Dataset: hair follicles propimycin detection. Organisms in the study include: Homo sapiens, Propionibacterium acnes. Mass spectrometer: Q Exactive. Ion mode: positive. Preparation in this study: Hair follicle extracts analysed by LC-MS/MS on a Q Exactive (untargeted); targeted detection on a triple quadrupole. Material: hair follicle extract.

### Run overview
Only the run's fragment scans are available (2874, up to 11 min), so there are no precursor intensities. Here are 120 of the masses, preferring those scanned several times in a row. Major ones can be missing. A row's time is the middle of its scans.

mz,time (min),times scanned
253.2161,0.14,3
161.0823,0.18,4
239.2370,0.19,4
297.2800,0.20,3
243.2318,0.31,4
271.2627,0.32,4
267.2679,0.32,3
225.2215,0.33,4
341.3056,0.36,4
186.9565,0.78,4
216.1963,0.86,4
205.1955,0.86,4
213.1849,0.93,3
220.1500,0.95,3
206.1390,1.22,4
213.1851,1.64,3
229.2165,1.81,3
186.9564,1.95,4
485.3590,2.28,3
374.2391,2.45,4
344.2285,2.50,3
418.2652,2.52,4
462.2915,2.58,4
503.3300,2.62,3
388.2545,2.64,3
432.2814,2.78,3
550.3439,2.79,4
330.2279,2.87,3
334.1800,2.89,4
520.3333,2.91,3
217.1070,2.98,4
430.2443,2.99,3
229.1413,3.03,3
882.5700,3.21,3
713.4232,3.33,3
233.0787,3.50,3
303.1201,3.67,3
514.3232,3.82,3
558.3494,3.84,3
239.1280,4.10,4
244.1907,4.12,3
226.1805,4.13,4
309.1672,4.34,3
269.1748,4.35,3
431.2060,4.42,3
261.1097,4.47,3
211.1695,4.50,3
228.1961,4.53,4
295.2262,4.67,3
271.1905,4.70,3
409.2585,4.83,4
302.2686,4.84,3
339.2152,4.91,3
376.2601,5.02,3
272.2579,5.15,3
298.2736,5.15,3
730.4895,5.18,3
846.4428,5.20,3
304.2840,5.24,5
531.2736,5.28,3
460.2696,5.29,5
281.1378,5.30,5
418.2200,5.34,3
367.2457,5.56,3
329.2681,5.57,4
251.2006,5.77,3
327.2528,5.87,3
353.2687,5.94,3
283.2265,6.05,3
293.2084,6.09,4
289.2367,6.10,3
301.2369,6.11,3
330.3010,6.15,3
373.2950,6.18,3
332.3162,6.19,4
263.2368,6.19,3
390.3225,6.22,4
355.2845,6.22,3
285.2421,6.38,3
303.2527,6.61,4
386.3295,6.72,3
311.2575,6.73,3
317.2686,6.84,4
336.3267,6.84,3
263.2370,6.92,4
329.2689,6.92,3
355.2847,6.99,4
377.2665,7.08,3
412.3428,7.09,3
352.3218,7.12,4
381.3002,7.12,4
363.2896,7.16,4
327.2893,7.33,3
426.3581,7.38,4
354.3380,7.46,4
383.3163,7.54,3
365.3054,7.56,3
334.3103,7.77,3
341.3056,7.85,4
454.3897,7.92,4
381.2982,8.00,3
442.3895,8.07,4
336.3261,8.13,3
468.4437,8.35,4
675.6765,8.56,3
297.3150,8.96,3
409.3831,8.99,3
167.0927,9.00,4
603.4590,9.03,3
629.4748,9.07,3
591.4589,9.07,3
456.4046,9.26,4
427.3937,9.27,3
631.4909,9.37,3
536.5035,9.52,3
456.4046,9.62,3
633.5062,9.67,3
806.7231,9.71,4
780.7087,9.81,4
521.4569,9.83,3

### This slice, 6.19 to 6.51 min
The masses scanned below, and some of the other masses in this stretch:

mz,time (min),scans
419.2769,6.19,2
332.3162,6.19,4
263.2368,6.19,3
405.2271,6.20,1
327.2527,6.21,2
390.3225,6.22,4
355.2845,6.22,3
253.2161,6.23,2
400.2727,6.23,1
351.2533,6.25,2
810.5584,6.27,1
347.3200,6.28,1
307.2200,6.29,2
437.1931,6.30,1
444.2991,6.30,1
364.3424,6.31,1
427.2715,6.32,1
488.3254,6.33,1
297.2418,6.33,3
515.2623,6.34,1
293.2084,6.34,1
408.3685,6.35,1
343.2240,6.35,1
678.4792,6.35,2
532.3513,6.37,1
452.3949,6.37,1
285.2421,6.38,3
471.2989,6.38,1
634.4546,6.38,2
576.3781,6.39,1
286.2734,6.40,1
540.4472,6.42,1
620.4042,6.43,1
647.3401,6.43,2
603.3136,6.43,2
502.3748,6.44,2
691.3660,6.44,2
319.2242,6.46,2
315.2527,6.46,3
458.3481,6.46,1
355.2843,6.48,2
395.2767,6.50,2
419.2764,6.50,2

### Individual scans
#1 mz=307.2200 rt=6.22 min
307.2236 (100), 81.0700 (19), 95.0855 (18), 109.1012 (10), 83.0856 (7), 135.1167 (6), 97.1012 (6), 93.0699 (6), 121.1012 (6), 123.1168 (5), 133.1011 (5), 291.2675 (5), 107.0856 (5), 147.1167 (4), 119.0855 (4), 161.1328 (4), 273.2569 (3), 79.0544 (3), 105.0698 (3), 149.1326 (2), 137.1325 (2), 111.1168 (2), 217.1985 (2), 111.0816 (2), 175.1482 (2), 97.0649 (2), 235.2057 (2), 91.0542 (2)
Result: Low-mass fragments fit 161.1328 C12H17+, 147.1167 C11H15+, 137.1325 C10H17+, 133.1011 C10H13+, 119.0855 C9H11+, 111.1168 C8H15+, 109.1012 C8H13+, 107.0856 C8H11+, 105.0698 C8H9+, 97.1012 C7H13+, 97.0649 C6H9O+, 95.0855 C7H11+, 93.0699 C7H9+, 91.0542 C7H7+, 83.0856 C6H11+, 81.0700 C6H9+, 79.0544 C6H7+. Ranked ion formulas (unconfirmed): C18H31N2S+, score 0.33.

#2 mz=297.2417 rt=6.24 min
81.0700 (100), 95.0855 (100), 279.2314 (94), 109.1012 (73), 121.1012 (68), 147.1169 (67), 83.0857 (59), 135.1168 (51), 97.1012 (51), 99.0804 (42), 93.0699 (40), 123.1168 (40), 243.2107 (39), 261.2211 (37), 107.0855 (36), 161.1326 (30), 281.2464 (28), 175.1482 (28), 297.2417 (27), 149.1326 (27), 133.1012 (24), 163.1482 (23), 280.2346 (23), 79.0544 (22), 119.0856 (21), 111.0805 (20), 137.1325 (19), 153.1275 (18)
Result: The ion is C18H33O3+.
Peak formulas, by exact mass:
- 79.0544 = C6H7+
- 81.0700 = C6H9+
- 83.0857 = C6H11+
- 93.0699 = C7H9+
- 95.0855 = C7H11+
- 97.1012 = C7H13+
- 99.0804 = C6H11O+ loss of C12H22O2
- 107.0855 = C8H11+ loss of C10H22O3
- 109.1012 = C8H13+ loss of C10H20O3
- 111.0805 = C7H11O+ loss of C11H22O2
- 119.0856 = C9H11+
- 133.1012 = C10H13+
- 137.1325 = C10H17+ loss of C8H16O3
- 147.1169 = C11H15+
- 153.1275 = C10H17O+ loss of C8H16O2
- 161.1326 = C12H17+
- 163.1482 = C12H19+ loss of C6H14O3
- 243.2107 = C18H27+ loss of 3 H2O
- 261.2211 = C18H29O+ loss of 2 H2O
- 279.2314 = C18H31O2+ loss of H2O
- 297.2417 = C18H33O3+ precursor

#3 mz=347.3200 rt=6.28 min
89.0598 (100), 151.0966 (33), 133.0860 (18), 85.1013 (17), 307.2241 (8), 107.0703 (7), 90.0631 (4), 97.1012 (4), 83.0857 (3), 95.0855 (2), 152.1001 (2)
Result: Low-mass fragments fit 107.0703 C4H11O3+, 89.0598 C4H9O2+, 85.1013 C6H13+. Often a marker: 89.0598 (polyethylene glycol unit); isomers are possible.

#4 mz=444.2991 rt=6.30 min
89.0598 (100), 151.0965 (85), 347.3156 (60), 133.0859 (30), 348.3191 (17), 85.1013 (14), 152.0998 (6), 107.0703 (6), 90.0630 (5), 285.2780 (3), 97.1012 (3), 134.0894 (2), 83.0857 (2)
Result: [M+NH4]+ of C20H42O7S; probably 2-[2-(2-tetradecoxyethoxy)ethoxy]ethyl hydrogen sulfate, CCCCCCCCCCCCCCOCCOCCOCCOS(=O)(=O)O or a near isomer.
Peak formulas, by exact mass:
- 85.1013 = C6H13+
- 89.0598 = C4H9O2+
- 107.0703 = C4H11O3+
- 133.0859 = C6H13O3+
- 151.0965 = C6H15O4+
- 347.3156 = C20H43O4+ loss of H3NO3S

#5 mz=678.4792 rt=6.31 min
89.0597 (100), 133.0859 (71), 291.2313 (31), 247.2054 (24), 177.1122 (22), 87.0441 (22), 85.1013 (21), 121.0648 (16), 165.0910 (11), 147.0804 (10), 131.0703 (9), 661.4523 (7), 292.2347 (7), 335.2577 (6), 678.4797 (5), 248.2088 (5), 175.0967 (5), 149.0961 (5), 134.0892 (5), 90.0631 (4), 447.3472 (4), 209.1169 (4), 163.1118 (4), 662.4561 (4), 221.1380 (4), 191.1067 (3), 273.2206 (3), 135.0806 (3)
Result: [M+NH4]+ of C35H64O11; a weak lead is CCCCCCCCCc1ccc(OCCOCCOCCOCCOCCOCCOCCOCCOCCOCCO)cc1 or something close to it. Class: Phenol ethers.
Peak formulas, by exact mass:
- 85.1013 = C6H13+
- 87.0441 = C4H7O2+
- 89.0597 = C4H9O2+
- 121.0648 = C8H9O+
- 131.0703 = C6H11O3+
- 133.0859 = C6H13O3+
- 147.0804 = C10H11O+
- 149.0961 = C10H13O+
- 165.0910 = C10H13O2+
- 175.0967 = C8H15O4+
- 177.1122 = C8H17O4+
- 247.2054 = C17H27O+
- 291.2313 = C19H31O2+
- 335.2577 = C21H35O3+
- 661.4523 = C35H65O11+ loss of NH3
- 678.4797 = C35H68NO11+ precursor
Structure candidates for C35H64O11 [M+NH4]+, most likely first:
- 18% CCCCCCCCCc1ccc(OCCOCCOCCOCCOCCOCCOCCOCCOCCOCCO)cc1
- 14% CCCCCCC(C)(C)c1ccc(OCCOCCOCCOCCOCCOCCOCCOCCOCCOCCO)cc1
- 6% CC(C)CC(C)CC(C)c1ccc(OCCOCCOCCOCCOCCOCCOCCOCCOCCOCCO)cc1
- 62% not listed

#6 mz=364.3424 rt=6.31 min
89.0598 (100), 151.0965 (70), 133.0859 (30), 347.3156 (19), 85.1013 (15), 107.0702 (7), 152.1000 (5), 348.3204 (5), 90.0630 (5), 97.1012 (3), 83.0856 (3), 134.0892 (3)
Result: [M+NH4]+ of C20H42O4; a weak lead is 2-[2-(2-tetradecoxyethoxy)ethoxy]ethanol, CCCCCCCCCCCCCCOCCOCCOCCO or something close to it. Class: Organooxygen compounds.
Peak formulas, by exact mass:
- 85.1013 = C6H13+
- 107.0702 = C4H11O3+
- 151.0965 = C6H15O4+
- 347.3156 = C20H43O4+ loss of NH3
Structure candidates for C20H42O4 [M+NH4]+, most likely first:
- 36% 2-[2-(2-tetradecoxyethoxy)ethoxy]ethanol, CCCCCCCCCCCCCCOCCOCCOCCO
- 64% not listed

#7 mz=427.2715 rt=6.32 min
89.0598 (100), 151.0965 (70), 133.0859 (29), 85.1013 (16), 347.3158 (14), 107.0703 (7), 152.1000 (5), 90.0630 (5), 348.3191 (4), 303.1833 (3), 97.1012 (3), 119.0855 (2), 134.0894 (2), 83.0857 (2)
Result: Elutes with scan 4, and the two masses fit one molecule, C20H42O7S, as [M+NH4]+ there and [M+H]+ here. [M+H]+ of C20H42O7S; a weak lead is 2-[2-(2-tetradecoxyethoxy)ethoxy]ethyl hydrogen sulfate, CCCCCCCCCCCCCCOCCOCCOCCOS(=O)(=O)O or something close to it.
Peak formulas, by exact mass:
- 85.1013 = C6H13+
- 89.0598 = C4H9O2+
- 107.0703 = C4H11O3+
- 133.0859 = C6H13O3+
- 151.0965 = C6H15O4+
- 347.3158 = C20H43O4+ loss of SO3

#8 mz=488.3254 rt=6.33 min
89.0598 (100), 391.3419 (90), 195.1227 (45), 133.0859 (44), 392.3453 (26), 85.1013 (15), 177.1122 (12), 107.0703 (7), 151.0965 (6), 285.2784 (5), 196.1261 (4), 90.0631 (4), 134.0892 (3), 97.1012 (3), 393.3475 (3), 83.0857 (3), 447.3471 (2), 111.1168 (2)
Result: [M+NH4]+ of C22H46O8S; probably CCCCCCCCCCCCCCOCCOCCOCCOCCOS(=O)(=O)O or a near isomer. Class: Organic sulfuric acids and derivatives.
Peak formulas, by exact mass:
- 85.1013 = C6H13+
- 89.0598 = C4H9O2+
- 107.0703 = C4H11O3+
- 133.0859 = C6H13O3+
- 151.0965 = C6H15O4+
- 177.1122 = C8H17O4+
- 195.1227 = C8H19O5+
- 285.2784 = C18H37O2+
- 391.3419 = C22H47O5+ loss of H3NO3S

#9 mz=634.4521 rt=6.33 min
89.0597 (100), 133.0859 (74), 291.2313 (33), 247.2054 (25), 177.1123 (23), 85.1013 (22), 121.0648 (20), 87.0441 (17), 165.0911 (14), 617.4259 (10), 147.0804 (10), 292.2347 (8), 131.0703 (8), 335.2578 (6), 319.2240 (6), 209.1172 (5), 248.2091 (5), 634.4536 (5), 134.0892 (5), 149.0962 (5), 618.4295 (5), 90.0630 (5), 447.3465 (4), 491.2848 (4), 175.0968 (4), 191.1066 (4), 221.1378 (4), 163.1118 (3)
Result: C33H60O10, seen as [M+NH4]+. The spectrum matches Nonoxynol-9, CCCCCCCCCc1ccc(OCCOCCOCCOCCOCCOCCOCCOCCOCCO)cc1 (MSI level 2). No standard was run, so an isomer is possible. (Benzenoids / Phenol ethers).
Peak formulas, by exact mass:
- 85.1013 = C6H13+
- 87.0441 = C4H7O2+
- 89.0597 = C4H9O2+
- 121.0648 = C8H9O+
- 131.0703 = C6H11O3+
- 133.0859 = C6H13O3+
- 147.0804 = C10H11O+
- 149.0962 = C10H13O+
- 163.1118 = C11H15O+
- 165.0911 = C10H13O2+
- 175.0968 = C8H15O4+
- 177.1123 = C8H17O4+
- 191.1066 = C12H15O2+
- 209.1172 = C12H17O3+
- 221.1378 = C10H21O5+
- 247.2054 = C17H27O+
- 291.2313 = C19H31O2+
- 335.2578 = C21H35O3+
- 491.2848 = C24H43O10+ loss of C9H21N
- 617.4259 = C33H61O10+ loss of NH3
- 634.4536 = C33H64NO10+ precursor

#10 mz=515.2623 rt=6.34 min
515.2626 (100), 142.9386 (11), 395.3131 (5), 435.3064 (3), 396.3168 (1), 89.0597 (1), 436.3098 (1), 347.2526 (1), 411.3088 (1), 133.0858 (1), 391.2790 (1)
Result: Appears at about the same time as scan 8, and the two masses fit one molecule, C22H46O8S, as [M+NH4]+ there and [M+2Na-H]+ here. From this scan alone: Losses from the precursor: SO3 to 435.3064. Low-mass fragments fit 89.0597 C4H9O2+.

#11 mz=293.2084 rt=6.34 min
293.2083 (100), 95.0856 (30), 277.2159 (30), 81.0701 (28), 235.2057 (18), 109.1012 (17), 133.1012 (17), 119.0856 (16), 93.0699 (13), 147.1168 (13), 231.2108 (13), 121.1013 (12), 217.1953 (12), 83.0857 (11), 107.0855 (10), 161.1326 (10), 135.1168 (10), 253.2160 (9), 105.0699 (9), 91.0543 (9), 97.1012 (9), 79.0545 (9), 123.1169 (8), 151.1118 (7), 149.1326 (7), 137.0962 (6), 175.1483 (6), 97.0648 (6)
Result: Low-mass fragments fit 109.1012 C8H13+, 97.1012 C7H13+, 95.0856 C7H11+, 93.0699 C7H9+, 91.0543 C7H7+, 83.0857 C6H11+, 81.0701 C6H9+, 79.0545 C6H7+. Often a marker: 91.0543 (benzyl or tropylium); isomers are possible.

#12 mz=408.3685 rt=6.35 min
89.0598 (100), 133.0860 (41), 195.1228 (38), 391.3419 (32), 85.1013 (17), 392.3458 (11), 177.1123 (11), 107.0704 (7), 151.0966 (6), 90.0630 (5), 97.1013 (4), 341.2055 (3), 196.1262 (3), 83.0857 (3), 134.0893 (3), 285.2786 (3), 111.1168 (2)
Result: [M+NH4]+ of C22H46O5; a weak lead is 2-[2-[2-(2-tetradecoxyethoxy)ethoxy]ethoxy]ethanol, CCCCCCCCCCCCCCOCCOCCOCCOCCO or something close to it. Class: Organooxygen compounds.
Peak formulas, by exact mass:
- 85.1013 = C6H13+
- 107.0704 = C4H11O3+
- 151.0966 = C6H15O4+
- 195.1228 = C8H19O5+
- 391.3419 = C22H47O5+ loss of NH3
Structure candidates for C22H46O5 [M+NH4]+, most likely first:
- 40% 2-[2-[2-(2-tetradecoxyethoxy)ethoxy]ethoxy]ethanol, CCCCCCCCCCCCCCOCCOCCOCCOCCO
- 60% not listed

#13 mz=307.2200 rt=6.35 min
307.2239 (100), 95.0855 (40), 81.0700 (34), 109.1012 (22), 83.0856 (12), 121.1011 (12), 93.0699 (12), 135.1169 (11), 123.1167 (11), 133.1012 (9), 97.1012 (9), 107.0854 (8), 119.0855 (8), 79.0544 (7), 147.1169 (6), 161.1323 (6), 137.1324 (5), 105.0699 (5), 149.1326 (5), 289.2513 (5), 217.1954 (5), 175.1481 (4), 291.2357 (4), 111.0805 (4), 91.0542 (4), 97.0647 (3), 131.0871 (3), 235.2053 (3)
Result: Low-mass fragments fit 161.1323 C12H17+, 147.1169 C11H15+, 137.1324 C10H17+, 133.1012 C10H13+, 119.0855 C9H11+, 109.1012 C8H13+, 107.0854 C8H11+, 105.0699 C8H9+, 97.1012 C7H13+, 95.0855 C7H11+, 93.0699 C7H9+, 91.0542 C7H7+, 83.0856 C6H11+, 81.0700 C6H9+, 79.0544 C6H7+. Ranked ion formulas (unconfirmed): C18H31N2S+, score 0.41.

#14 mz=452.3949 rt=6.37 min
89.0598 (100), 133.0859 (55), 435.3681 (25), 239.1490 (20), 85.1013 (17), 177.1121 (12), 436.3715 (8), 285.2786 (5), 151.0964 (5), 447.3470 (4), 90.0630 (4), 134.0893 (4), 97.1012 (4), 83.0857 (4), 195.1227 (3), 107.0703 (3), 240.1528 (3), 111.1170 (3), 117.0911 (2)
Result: [M+NH4]+ of C24H50O6; a weak lead is CCCCCCCCCCCCCCOCCOCCOCCOCCOCCO or something close to it. Class: Organooxygen compounds.
Peak formulas, by exact mass:
- 85.1013 = C6H13+
- 151.0964 = C6H15O4+
- 239.1490 = C10H23O6+
- 435.3681 = C24H51O6+ loss of NH3
Structure candidates for C24H50O6 [M+NH4]+, most likely first:
- 34% CCCCCCCCCCCCCCOCCOCCOCCOCCOCCO
- 66% not listed

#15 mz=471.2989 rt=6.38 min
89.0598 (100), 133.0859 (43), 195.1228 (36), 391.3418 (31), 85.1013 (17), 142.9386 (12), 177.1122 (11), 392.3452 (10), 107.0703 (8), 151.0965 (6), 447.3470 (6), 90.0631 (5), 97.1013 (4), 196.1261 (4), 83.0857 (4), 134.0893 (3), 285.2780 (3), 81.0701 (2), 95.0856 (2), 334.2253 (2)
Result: Appears at about the same time as scan 8, and together they fit one molecule, C22H46O8S, as [M+NH4]+ there and [M+H]+ here. [M+H]+ of C22H46O8S; a weak lead is CCCCCCCCCCCCCCOCCOCCOCCOCCOS(=O)(=O)O or something close to it. Class: Organic sulfuric acids and derivatives.
Peak formulas, by exact mass:
- 85.1013 = C6H13+
- 89.0598 = C4H9O2+
- 97.1013 = C7H13+
- 107.0703 = C4H11O3+
- 133.0859 = C6H13O3+
- 151.0965 = C6H15O4+
- 177.1122 = C8H17O4+
- 195.1228 = C8H19O5+
- 391.3418 = C22H47O5+ loss of SO3

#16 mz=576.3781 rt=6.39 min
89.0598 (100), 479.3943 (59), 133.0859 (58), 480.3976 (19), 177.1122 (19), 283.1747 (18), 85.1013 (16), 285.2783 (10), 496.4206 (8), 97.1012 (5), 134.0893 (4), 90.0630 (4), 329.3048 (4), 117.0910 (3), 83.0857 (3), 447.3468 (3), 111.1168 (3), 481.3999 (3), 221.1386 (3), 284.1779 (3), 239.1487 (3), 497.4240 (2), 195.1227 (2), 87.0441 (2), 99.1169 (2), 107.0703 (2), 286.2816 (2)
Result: [M+NH4]+ of C26H54O10S; a weak lead is CCCCCCCCCCCCCCOCCOCCOCCOCCOCCOCCOS(=O)(=O)O or something close to it. Class: Organic sulfuric acids and derivatives.
Peak formulas, by exact mass:
- 85.1013 = C6H13+
- 89.0598 = C4H9O2+
- 97.1012 = C7H13+
- 133.0859 = C6H13O3+
- 177.1122 = C8H17O4+
- 283.1747 = C12H27O7+
- 285.2783 = C18H37O2+
- 479.3943 = C26H55O7+ loss of H3NO3S

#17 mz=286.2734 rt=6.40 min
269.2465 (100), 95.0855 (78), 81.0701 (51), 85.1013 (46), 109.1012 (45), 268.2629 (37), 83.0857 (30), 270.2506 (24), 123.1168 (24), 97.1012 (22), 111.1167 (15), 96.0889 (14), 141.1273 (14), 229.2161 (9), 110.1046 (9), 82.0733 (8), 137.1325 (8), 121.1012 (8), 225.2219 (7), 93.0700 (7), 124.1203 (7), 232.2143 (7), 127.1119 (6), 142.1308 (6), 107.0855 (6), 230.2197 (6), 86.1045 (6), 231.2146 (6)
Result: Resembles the [M+H]+ spectrum of Heptadecanoyl Ethanolamide (CCCCCCCCCCCCCCCCC(=O)NCCO, m/z 314.3054); the precursor differs by -C2H4. 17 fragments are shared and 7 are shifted. Likely C17H35NO2, observed as [M+H]+. Most simply C2H4 fewer (chain two carbons shorter), position undetermined. The scaffold is a hypothesis.
Peak formulas, by exact mass:
- 81.0701 = C6H9+
- 83.0857 = C6H11+
- 85.1013 = C6H13+
- 93.0700 = C7H9+
- 95.0855 = C7H11+
- 97.1012 = C7H13+ loss of C10H23NO2
- 107.0855 = C8H11+
- 109.1012 = C8H13+
- 111.1167 = C8H15+ loss of C9H21NO2
- 137.1325 = C10H17+
- 225.2219 = C15H29O+ loss of C2H7NO
- 268.2629 = C17H34NO+ loss of H2O
- 269.2465 = C17H33O2+ loss of NH3

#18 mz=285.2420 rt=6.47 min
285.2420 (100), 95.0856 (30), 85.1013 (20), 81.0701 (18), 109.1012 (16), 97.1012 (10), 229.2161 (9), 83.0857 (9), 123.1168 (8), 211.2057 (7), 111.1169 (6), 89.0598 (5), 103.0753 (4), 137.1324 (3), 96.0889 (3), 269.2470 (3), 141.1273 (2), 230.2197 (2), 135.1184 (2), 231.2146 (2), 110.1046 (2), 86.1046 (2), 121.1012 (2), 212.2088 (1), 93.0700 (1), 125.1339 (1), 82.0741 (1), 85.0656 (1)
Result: The ion is C17H33O3+.
Peak formulas, by exact mass:
- 81.0701 = C6H9+
- 83.0857 = C6H11+
- 85.1013 = C6H13+
- 93.0700 = C7H9+
- 95.0856 = C7H11+ loss of C10H22O3
- 97.1012 = C7H13+ loss of C10H20O3
- 103.0753 = C5H11O2+ loss of C12H22O
- 109.1012 = C8H13+ loss of C9H20O3
- 111.1169 = C8H15+ loss of C9H18O3
- 137.1324 = C10H17+ loss of C7H16O3
- 141.1273 = C9H17O+ loss of C8H16O2
- 211.2057 = C14H27O+ loss of C3H6O2
- 229.2161 = C14H29O2+ loss of C3H4O
- 285.2420 = C17H33O3+ precursor

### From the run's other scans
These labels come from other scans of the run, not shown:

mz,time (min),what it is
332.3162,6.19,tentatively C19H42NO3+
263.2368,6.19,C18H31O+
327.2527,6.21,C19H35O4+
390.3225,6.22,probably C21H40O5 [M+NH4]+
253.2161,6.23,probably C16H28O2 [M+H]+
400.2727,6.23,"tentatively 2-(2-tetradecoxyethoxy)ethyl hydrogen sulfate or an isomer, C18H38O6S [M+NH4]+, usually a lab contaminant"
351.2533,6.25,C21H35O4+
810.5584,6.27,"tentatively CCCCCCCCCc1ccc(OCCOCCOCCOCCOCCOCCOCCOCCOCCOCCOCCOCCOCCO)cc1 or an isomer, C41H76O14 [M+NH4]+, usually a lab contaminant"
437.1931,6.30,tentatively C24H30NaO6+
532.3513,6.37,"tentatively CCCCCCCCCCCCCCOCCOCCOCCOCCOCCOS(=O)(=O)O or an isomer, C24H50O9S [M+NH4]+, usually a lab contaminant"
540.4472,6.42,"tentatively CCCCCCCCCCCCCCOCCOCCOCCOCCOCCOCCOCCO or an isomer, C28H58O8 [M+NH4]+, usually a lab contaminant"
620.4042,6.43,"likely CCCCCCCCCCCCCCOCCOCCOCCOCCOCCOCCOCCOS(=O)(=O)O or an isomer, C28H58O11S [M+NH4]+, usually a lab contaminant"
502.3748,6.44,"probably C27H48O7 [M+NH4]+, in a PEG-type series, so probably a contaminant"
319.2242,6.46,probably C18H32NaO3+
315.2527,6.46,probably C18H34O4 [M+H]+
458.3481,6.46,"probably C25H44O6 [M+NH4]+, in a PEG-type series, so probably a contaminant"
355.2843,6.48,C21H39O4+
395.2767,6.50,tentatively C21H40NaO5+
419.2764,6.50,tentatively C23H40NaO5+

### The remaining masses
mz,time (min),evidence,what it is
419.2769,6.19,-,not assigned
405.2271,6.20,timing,"probably [M+Na]+ of the molecule that gives 400.2727 (C18H38O6S), usually a lab contaminant"
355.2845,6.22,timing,probably [M+H-H2O]+ of the molecule that gives 390.3225 (C21H40O5)
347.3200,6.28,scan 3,not assigned
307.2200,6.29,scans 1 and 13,not assigned
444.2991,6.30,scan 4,"likely 2-[2-(2-tetradecoxyethoxy)ethoxy]ethyl hydrogen sulfate or an isomer, C20H42O7S [M+NH4]+, usually a lab contaminant"
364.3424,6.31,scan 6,"tentatively 2-[2-(2-tetradecoxyethoxy)ethoxy]ethanol or an isomer, C20H42O4 [M+NH4]+, usually a lab contaminant"
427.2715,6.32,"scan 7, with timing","probably [M+H]+ of the molecule that gives 444.2991 (C20H42O7S), usually a lab contaminant"
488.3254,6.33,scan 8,"likely CCCCCCCCCCCCCCOCCOCCOCCOCCOS(=O)(=O)O or an isomer, C22H46O8S [M+NH4]+, usually a lab contaminant"
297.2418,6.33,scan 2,C18H33O3+
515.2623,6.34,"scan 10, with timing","probably [M+2Na-H]+ of the molecule that gives 488.3254 (likely CCCCCCCCCCCCCCOCCOCCOCCOCCOS(=O)(=O)O or an isomer), usually a lab contaminant"
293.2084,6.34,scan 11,not assigned
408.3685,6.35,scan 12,"tentatively 2-[2-[2-(2-tetradecoxyethoxy)ethoxy]ethoxy]ethanol or an isomer, C22H46O5 [M+NH4]+, usually a lab contaminant"
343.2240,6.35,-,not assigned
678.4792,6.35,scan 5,"tentatively CCCCCCCCCc1ccc(OCCOCCOCCOCCOCCOCCOCCOCCOCCOCCO)cc1 or an isomer, C35H64O11 [M+NH4]+, usually a lab contaminant"
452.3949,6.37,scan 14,"tentatively CCCCCCCCCCCCCCOCCOCCOCCOCCOCCO or an isomer, C24H50O6 [M+NH4]+, usually a lab contaminant"
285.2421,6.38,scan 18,C17H33O3+
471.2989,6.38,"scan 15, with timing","probably [M+H]+ of the molecule that gives 488.3254 (likely CCCCCCCCCCCCCCOCCOCCOCCOCCOS(=O)(=O)O or an isomer), usually a lab contaminant"
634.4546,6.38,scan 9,"putatively Nonoxynol-9, C33H60O10 [M+NH4]+, usually a lab contaminant"
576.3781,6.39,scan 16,"tentatively CCCCCCCCCCCCCCOCCOCCOCCOCCOCCOCCOS(=O)(=O)O or an isomer, C26H54O10S [M+NH4]+, usually a lab contaminant"
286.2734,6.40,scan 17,probably C17H35NO2 [M+H]+
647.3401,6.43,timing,"probably [M+2Na-H]+ of the molecule that gives 620.4042 (C28H58O11S), usually a lab contaminant"
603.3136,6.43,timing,"probably [M+2Na-H]+ of the molecule that gives 576.3781 (tentatively CCCCCCCCCCCCCCOCCOCCOCCOCCOCCOCCOS(=O)(=O)O or an isomer), usually a lab contaminant"
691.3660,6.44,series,"likely an ethoxylated polymer, in a series 44.026 Da apart in neutral mass"

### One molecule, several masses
- At 6.22 min, 2 masses probably come from one molecule, C21H40O5: 390.3225 [M+NH4]+ and 355.2845 [M+H-H2O]+.
- At 6.23 min, 2 masses probably come from one molecule, tentatively 2-(2-tetradecoxyethoxy)ethyl hydrogen sulfate or an isomer (C18H38O6S), usually a lab contaminant: 400.2727 [M+NH4]+ and 405.2271 [M+Na]+.
- At 6.30 min, 2 masses probably come from one molecule, likely 2-[2-(2-tetradecoxyethoxy)ethoxy]ethyl hydrogen sulfate or an isomer (C20H42O7S), usually a lab contaminant: 444.2991 [M+NH4]+ and 427.2715 [M+H]+.
- At 6.33 min, 3 masses probably come from one molecule, likely CCCCCCCCCCCCCCOCCOCCOCCOCCOS(=O)(=O)O or an isomer (C22H46O8S), usually a lab contaminant: 488.3254 [M+NH4]+, 471.2989 [M+H]+ and 515.2623 [M+2Na-H]+.
- At 6.39 min, 2 masses probably come from one molecule, tentatively CCCCCCCCCCCCCCOCCOCCOCCOCCOCCOCCOS(=O)(=O)O or an isomer (C26H54O10S), usually a lab contaminant: 576.3781 [M+NH4]+ and 603.3136 [M+2Na-H]+.
- At 6.43 min, 2 masses probably come from one molecule, likely CCCCCCCCCCCCCCOCCOCCOCCOCCOCCOCCOCCOS(=O)(=O)O or an isomer (C28H58O11S), usually a lab contaminant: 620.4042 [M+NH4]+ and 647.3401 [M+2Na-H]+.